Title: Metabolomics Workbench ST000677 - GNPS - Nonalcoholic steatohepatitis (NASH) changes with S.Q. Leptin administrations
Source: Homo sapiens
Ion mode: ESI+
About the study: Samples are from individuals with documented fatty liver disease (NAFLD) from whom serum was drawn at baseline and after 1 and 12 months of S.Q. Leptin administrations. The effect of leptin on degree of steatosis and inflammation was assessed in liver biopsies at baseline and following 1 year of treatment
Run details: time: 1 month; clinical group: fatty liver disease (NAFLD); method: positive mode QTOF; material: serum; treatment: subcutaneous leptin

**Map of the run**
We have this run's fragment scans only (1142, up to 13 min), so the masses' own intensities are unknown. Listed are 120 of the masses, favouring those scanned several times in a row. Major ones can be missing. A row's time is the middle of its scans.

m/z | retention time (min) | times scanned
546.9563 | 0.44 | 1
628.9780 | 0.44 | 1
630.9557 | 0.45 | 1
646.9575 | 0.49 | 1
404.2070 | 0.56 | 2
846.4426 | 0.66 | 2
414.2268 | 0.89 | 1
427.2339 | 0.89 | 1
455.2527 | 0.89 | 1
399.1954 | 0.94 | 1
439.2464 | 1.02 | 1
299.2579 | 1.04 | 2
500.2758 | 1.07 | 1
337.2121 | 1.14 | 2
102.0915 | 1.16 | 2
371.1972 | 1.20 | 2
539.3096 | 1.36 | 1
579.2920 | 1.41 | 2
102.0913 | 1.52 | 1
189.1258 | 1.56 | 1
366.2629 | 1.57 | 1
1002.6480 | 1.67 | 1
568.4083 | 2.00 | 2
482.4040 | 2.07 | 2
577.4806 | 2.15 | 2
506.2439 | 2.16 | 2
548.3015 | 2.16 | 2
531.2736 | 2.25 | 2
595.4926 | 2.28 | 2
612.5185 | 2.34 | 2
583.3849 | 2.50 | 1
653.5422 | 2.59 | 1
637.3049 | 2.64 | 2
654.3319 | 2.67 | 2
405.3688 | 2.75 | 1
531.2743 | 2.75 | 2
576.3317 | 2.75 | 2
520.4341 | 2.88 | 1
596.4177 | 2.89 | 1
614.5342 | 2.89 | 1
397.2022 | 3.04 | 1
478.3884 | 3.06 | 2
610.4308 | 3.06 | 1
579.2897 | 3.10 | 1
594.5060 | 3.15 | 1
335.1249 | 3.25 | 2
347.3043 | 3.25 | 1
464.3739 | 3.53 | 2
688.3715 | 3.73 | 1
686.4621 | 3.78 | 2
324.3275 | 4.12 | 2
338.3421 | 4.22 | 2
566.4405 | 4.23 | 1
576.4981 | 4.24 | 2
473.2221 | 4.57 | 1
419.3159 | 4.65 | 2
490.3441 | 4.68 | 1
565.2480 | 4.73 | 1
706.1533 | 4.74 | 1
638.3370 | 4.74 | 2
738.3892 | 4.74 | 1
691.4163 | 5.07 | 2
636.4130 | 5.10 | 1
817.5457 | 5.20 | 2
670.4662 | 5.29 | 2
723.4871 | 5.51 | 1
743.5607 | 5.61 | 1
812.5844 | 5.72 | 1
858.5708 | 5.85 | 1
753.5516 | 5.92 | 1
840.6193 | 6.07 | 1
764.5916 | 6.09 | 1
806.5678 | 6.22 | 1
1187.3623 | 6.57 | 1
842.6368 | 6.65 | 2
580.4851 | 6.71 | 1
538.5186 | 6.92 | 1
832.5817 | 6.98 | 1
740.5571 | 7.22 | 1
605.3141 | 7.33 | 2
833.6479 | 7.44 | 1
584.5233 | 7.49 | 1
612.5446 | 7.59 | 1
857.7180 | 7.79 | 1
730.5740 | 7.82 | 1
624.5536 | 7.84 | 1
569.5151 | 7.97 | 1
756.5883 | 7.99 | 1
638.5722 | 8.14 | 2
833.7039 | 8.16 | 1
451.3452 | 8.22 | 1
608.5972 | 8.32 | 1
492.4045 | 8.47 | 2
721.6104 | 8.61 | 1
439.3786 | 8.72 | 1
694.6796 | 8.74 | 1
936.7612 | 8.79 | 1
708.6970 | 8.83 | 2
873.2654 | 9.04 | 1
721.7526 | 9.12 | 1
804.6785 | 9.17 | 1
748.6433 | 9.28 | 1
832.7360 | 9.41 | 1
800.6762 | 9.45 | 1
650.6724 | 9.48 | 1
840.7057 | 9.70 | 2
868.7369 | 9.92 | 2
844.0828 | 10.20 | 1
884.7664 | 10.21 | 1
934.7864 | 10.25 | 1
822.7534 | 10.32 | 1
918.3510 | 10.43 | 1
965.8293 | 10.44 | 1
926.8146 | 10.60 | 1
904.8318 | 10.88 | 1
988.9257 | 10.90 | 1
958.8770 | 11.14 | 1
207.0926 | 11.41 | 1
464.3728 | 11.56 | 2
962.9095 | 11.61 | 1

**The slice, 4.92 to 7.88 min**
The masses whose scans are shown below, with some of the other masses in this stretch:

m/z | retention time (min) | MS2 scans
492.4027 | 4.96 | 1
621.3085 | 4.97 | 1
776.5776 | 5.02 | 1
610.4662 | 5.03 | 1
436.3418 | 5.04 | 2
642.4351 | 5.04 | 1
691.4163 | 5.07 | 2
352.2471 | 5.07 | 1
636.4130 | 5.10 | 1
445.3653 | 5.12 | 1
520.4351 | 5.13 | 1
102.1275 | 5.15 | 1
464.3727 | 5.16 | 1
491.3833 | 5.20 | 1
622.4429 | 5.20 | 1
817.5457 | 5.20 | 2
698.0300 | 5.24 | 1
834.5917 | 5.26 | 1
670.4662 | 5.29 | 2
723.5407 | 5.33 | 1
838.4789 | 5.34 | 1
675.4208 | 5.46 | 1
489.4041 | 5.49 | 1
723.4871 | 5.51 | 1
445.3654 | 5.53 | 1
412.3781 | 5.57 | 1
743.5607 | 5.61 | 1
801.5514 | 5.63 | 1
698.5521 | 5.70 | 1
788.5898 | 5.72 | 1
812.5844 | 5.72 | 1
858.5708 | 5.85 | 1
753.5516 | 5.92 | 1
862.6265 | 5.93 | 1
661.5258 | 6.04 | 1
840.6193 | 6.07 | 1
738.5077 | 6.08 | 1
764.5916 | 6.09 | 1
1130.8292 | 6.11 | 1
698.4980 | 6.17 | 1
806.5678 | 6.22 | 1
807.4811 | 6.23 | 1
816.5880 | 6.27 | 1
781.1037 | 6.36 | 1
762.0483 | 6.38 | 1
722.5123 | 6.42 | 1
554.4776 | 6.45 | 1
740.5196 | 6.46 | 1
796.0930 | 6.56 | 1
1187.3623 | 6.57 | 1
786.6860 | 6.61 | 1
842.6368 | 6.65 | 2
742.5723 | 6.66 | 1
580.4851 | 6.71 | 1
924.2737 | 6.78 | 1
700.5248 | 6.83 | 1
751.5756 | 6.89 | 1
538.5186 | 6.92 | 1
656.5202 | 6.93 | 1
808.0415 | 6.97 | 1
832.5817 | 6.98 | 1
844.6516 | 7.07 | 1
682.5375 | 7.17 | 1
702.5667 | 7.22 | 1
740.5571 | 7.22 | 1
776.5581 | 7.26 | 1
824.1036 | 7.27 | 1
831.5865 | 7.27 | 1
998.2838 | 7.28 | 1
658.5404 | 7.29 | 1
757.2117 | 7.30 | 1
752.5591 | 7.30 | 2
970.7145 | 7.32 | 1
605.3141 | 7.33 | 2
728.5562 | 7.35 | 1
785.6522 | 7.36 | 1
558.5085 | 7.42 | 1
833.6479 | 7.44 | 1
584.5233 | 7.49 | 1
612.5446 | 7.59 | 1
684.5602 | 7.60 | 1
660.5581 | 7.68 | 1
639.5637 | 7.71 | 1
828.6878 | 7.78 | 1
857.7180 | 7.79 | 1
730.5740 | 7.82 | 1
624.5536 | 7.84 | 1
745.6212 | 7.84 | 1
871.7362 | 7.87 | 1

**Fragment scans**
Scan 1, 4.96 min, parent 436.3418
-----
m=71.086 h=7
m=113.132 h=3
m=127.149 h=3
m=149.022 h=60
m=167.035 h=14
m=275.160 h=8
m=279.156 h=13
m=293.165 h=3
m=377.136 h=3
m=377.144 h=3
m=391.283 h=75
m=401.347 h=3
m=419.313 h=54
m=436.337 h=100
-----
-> Neutral losses: C2H7N to 391.283. Fragments with one fitting formula: 71.086 C5H11+.

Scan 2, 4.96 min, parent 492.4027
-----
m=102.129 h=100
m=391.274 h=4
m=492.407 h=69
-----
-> Tentative composition C30H54NO4+. A better scan would help confirm this.

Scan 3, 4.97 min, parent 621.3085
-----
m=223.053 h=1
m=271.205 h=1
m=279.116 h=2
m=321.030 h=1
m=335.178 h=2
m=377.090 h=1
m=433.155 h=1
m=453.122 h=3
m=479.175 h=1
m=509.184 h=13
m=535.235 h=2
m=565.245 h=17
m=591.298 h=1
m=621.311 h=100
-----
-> Neutral losses: C4H8 to 565.245. Assigned ions: 565.245 C29H43O7P2+, 509.184 C25H35O7P2+, 453.122 C21H27O7P2+. C33H51O7P2+; most likely C33H50O7P2 as [M+H]+. No structure assigned. Likely class: Benzene and substituted derivatives.

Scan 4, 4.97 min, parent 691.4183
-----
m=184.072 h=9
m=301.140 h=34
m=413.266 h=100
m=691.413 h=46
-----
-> C40H60NaO8+; most likely C40H60O8 as [M+Na]+. No structure assigned.

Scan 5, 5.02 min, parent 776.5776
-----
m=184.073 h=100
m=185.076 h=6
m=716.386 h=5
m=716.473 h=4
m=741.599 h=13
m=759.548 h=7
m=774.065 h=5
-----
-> Tentatively the lipid PC O-34:2;O2 (C42H82NO9P, [M+H]+).

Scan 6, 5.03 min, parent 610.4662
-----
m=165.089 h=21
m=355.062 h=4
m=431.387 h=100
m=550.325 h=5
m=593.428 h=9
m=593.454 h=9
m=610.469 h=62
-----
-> C35H64NO7+; most likely C35H60O7 as [M+NH4]+. No structure assigned. A better scan would help confirm this.
Structure candidates for C35H60O7 [M+NH4]+, most likely first: Cc1c(C)c2c(c(C)c1OC1OC(CO)C(O)C(O)C1O)CCC(C)(CCCC(C)CCCC(C)CCCC(C)C)O2, p=33%; Cc1c(C)c2c(c(C)c1OC1OC(C(O)CO)C(O)C1O)CCC(C)(CCCC(C)CCCC(C)CCCC(C)C)O2, p=3%; none of these, p=64%

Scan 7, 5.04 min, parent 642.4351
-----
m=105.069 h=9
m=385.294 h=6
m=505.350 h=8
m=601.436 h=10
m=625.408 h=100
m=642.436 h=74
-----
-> Neutral losses: NH3 to 625.408. Tentative composition C38H60NO7+.
Structure candidates for C38H56O7 [M+NH4]+, most likely first: CCCCCCCCCCCCCCCC(=O)OCC(O)C1OC(c2ccc(C)cc2)OC2COC(c3ccc(C)cc3)OC21 (in silico), p=10%; none of these, p=90%

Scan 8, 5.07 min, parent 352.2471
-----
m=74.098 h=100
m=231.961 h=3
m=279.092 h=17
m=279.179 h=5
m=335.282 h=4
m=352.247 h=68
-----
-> Ion formula C20H34NO4+; adduct and structure open. A better scan would help confirm this.

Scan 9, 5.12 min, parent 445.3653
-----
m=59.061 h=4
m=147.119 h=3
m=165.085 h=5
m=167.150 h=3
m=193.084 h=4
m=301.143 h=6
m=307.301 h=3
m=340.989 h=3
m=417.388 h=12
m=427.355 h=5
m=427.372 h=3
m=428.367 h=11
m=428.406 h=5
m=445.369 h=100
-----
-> Neutral losses: H2O to 427.355. Ion formula C29H49O3+; adduct and structure open. A better scan would help confirm this.

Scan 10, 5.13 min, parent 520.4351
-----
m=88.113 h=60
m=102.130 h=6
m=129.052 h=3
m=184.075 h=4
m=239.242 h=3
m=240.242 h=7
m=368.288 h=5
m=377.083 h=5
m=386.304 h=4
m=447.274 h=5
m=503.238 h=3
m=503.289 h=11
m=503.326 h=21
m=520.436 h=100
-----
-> Tentative composition C32H58NO4+. A better scan would help confirm this.

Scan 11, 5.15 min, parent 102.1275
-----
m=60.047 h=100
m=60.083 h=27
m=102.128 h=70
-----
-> Tentative composition C6H16N+. Some main peaks are unassigned, so the spectrum may be mixed.

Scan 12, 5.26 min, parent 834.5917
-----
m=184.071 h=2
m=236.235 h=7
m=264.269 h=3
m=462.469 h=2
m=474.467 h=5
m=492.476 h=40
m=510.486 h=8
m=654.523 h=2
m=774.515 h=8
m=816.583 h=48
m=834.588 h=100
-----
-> Neutral losses: H2O to 816.583, C12H20O10 to 510.486. Tentatively the lipid Hex2Cer 32:1;O2 (C44H83NO13, [M+H]+).

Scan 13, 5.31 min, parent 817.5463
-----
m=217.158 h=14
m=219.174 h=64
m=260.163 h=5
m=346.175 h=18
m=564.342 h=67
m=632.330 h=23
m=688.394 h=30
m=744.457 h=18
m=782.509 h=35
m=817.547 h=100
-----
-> Neutral losses: H2O + NH3 to 782.509. C48H73N4O7+; most likely C48H69N3O7 as [M+NH4]+. No structure assigned. Likely class: Benzene and substituted derivatives.
Structure candidates for C48H69N3O7 [M+NH4]+, most likely first: CC(C)(C)c1cc(Cn2c(=O)n(Cc3cc(C(C)(C)C)c(O)c(C(C)(C)C)c3)c(=O)n(C(O)c3cc(C(C)(C)C)c(O)c(C(C)(C)C)c3)c2=O)cc(C(C)(C)C)c1O (in silico), p=12%; CC(C)(C)c1cc(Cn2c(=O)n(Cc3cc(C(C)(C)C)c(O)c(C(C)(C)C)c3)c(=O)n(Cc3cc(C(C)(C)C)c(O)c(C(C)(C)CO)c3)c2=O)cc(C(C)(C)C)c1O (in silico), p=4%; none of these, p=84%

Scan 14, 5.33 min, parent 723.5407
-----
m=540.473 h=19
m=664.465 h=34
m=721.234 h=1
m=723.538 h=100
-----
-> Neutral losses: C3H9N to 664.465. Fragments: 664.465 C36H68NNaO6P+, 540.473 C34H63NNaO2+. Tentatively the lipid SM 34:2;O2 (C39H77N2O6P, [M+Na]+).

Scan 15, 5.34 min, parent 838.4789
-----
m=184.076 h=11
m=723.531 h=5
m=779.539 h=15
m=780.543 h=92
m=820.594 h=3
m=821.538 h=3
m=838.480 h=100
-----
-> Tentative composition C48H69KN3O7+. Another ion of the same compound would help confirm this.

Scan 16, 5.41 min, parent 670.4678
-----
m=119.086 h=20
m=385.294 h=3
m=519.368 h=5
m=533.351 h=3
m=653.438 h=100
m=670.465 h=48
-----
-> C40H64NO7+; most likely C40H60O7 as [M+NH4]+. No structure assigned.

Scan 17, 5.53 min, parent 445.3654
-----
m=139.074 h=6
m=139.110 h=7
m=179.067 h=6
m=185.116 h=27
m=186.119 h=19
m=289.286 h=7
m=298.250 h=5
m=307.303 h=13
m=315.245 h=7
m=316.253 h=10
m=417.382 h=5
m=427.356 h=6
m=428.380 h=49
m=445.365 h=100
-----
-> Neutral losses: H2O to 427.356. Tentative composition C29H49O3+. The call may need more than this one scan.

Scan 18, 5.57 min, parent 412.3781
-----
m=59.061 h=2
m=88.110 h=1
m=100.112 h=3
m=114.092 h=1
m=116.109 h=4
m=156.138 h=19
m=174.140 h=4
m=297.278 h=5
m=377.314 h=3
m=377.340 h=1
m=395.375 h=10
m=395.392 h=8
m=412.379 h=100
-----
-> Tentative composition C25H50NO3+.

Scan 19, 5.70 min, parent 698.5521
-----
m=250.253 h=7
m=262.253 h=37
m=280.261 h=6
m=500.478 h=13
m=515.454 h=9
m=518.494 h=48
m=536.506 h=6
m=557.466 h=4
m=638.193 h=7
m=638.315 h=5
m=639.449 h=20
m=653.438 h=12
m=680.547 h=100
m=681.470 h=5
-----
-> Tentatively the lipid HexCer 34:2;O2 (C40H75NO8, [M+H]+).

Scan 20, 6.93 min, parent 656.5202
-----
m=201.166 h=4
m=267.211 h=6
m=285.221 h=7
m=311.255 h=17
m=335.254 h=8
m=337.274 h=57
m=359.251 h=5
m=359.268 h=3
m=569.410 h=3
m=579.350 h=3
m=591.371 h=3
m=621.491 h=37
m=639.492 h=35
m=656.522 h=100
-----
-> Fragments are those of a diacylglycerol. Mass fits DG 38:7, C41H66O5, as [M+NH4]+.

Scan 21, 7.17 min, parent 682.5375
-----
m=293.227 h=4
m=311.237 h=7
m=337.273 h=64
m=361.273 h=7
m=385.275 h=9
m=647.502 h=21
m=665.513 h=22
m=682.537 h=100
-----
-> DG 40:8, C43H68O5, [M+NH4]+; diacylglycerol by its class-specific fragments.

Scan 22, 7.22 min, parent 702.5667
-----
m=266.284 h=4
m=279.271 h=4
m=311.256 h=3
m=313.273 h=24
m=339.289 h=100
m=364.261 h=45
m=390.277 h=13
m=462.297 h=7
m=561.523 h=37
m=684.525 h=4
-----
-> Tentative formulas, best first: C43H76NO6+ 0.52.

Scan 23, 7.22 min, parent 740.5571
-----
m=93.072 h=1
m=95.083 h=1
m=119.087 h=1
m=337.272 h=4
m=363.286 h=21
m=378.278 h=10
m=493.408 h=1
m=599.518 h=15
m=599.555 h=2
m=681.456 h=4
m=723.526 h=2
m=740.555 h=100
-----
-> Ion formula C42H79NO7P+; adduct and structure open. Likely class: Glycerophospholipids.

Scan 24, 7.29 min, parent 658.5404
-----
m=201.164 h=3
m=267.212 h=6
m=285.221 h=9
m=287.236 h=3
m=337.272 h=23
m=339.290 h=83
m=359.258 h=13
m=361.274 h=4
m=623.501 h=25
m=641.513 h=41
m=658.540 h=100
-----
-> Fragment formulas: 641.513 C41H69O5+, 339.290 C21H39O3+. Fragments are those of a diacylglycerol. Mass fits DG 18:1_20:5, C41H68O5, as [M+NH4]+. Chain lengths come from the fragments; sn-positions and double-bond positions are open.

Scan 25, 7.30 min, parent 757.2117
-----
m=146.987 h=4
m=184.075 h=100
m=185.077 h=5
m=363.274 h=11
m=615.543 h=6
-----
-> Tentative formulas, best first: C32H41N2O17S+ 0.11.

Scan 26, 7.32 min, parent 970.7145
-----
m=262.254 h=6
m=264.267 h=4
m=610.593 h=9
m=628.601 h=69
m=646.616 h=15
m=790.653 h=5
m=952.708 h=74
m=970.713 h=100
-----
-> Peaks explained: 952.708 C54H98NO12+, 646.616 C42H80NO3+, 628.601 C42H78NO2+. C54H100NO13+; most likely C54H99NO13 as [M+H]+. No structure assigned. Likely class: Sphingolipids.

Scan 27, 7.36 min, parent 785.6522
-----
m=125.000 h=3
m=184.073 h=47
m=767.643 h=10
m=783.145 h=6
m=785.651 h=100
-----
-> sphingomyelin; SM 40:2;O2; C45H89N2O6P; [M+H]+.

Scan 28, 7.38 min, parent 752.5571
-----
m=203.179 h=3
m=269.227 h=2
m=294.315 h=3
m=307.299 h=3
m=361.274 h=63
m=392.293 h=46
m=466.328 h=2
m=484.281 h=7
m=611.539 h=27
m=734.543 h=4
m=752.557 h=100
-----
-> [M+H]+ of PE O-38:5, C43H78NO7P.

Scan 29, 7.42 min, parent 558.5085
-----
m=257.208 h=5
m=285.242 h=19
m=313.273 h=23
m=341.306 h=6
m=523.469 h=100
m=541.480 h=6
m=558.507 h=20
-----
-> Assigned product ions: 541.480 C33H65O5+, 523.469 C33H63O4+, 341.306 C21H41O3+, 313.273 C19H37O3+, 285.242 C17H33O3+. The fragments point to diacylglycerol: DG 14:0_16:0, C33H64O5, [M+NH4]+.

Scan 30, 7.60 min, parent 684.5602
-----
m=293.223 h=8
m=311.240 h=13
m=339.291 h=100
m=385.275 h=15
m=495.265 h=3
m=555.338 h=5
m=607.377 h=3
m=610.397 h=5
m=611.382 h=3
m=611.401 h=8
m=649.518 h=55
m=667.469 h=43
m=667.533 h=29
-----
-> Neutral losses: NH3 to 667.533. Tentative composition C43H74NO5+. A better scan would help confirm this.

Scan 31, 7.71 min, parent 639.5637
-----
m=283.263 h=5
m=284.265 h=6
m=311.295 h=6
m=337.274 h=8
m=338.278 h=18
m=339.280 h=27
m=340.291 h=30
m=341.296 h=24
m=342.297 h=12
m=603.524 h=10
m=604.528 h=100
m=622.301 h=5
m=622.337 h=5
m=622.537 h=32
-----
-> Neutral losses: NH3 to 622.537, H2O + NH3 to 604.528.

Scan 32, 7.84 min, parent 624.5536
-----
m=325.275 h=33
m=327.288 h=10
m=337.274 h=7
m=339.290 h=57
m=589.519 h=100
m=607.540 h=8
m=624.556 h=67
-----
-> [M+NH4]+ of DG 17:1_18:1, C38H70O5 (rule-based lipid annotation).

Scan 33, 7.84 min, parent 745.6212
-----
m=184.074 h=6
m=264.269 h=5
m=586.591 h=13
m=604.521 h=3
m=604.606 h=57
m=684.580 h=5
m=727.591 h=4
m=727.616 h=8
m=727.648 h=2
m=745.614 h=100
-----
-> Neutral losses: C2H8NO4P to 604.606. Tentative formulas, best first: C42H86N2O6P+ 0.27.

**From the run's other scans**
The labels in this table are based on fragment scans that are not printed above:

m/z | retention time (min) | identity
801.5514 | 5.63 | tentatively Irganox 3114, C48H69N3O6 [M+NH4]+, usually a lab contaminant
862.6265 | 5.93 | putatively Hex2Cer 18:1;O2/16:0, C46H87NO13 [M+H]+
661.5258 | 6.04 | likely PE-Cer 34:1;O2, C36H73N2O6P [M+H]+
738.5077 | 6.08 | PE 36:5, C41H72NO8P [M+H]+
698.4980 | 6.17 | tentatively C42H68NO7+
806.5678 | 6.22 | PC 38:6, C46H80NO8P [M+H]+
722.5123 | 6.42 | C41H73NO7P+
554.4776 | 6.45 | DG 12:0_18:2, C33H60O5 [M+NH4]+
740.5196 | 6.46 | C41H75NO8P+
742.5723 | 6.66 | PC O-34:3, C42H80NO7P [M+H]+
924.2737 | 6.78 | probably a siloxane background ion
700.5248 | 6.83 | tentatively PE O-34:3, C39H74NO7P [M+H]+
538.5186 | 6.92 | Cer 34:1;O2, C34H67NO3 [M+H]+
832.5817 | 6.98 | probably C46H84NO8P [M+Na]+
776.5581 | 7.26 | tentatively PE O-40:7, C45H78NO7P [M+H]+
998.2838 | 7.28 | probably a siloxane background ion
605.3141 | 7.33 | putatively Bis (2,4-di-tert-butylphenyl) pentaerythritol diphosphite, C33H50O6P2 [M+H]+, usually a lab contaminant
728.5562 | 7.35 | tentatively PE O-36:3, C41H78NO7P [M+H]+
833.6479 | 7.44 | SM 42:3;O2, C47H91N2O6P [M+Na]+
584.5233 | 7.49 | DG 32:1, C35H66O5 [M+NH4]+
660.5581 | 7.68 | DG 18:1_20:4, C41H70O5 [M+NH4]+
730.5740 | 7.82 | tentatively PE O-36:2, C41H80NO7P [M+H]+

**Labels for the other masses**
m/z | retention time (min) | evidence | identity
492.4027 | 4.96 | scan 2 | tentatively C30H54NO4+
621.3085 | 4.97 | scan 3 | probably C33H50O7P2 [M+H]+
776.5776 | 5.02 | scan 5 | tentatively PC O-34:2;O2, C42H82NO9P [M+H]+
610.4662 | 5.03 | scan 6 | probably C35H60O7 [M+NH4]+
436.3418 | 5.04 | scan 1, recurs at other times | unassigned (perhaps background, or a peak's tail)
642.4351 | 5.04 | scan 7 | tentatively C38H60NO7+
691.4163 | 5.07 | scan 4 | probably C40H60O8 [M+Na]+
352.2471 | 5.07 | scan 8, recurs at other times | probably C20H34NO4+ (perhaps background, or a peak's tail)
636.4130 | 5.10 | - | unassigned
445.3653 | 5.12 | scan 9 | probably C29H49O3+
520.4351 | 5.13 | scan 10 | tentatively C32H58NO4+
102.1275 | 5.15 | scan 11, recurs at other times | tentatively C6H16N+ (the spectrum may be mixed) (perhaps background, or a peak's tail)
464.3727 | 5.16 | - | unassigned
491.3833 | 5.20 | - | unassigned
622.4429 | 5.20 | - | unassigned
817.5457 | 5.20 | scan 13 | probably C48H69N3O7 [M+NH4]+
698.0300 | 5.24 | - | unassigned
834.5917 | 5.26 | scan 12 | tentatively Hex2Cer 32:1;O2, C44H83NO13 [M+H]+
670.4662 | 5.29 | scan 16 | probably C40H60O7 [M+NH4]+
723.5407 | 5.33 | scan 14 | tentatively SM 34:2;O2, C39H77N2O6P [M+Na]+
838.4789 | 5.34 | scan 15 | tentatively C48H69KN3O7+
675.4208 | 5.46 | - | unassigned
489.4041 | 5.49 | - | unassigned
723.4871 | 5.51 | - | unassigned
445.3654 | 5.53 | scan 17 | tentatively C29H49O3+
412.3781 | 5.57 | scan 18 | tentatively C25H50NO3+
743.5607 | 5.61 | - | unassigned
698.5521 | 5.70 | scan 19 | tentatively HexCer 34:2;O2, C40H75NO8 [M+H]+
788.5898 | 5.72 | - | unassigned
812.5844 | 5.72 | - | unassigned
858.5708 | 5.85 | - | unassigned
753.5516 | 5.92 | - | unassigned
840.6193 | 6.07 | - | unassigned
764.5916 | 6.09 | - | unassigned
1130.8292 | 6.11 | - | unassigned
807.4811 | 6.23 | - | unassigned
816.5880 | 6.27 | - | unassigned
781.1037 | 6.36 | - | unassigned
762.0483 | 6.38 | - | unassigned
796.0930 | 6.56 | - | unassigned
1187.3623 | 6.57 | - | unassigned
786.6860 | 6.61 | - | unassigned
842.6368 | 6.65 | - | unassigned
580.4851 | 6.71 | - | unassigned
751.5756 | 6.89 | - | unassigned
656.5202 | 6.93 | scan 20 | DG 38:7, C41H66O5 [M+NH4]+
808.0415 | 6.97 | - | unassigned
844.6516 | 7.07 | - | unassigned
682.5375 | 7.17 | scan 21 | DG 40:8, C43H68O5 [M+NH4]+
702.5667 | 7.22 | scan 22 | unassigned
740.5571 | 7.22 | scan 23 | C42H79NO7P+
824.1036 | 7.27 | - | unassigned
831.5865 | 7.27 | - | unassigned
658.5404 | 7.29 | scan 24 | DG 18:1_20:5, C41H68O5 [M+NH4]+
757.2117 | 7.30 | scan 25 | unassigned
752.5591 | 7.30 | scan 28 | PE O-38:5, C43H78NO7P [M+H]+
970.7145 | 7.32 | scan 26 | probably C54H99NO13 [M+H]+
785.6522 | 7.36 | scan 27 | SM 40:2;O2, C45H89N2O6P [M+H]+
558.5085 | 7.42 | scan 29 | DG 14:0_16:0, C33H64O5 [M+NH4]+
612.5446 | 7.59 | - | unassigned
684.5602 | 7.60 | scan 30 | tentatively C43H74NO5+
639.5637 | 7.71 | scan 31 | unassigned
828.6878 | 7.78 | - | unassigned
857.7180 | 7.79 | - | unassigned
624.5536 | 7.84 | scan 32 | DG 17:1_18:1, C38H70O5 [M+NH4]+
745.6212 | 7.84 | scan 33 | unassigned
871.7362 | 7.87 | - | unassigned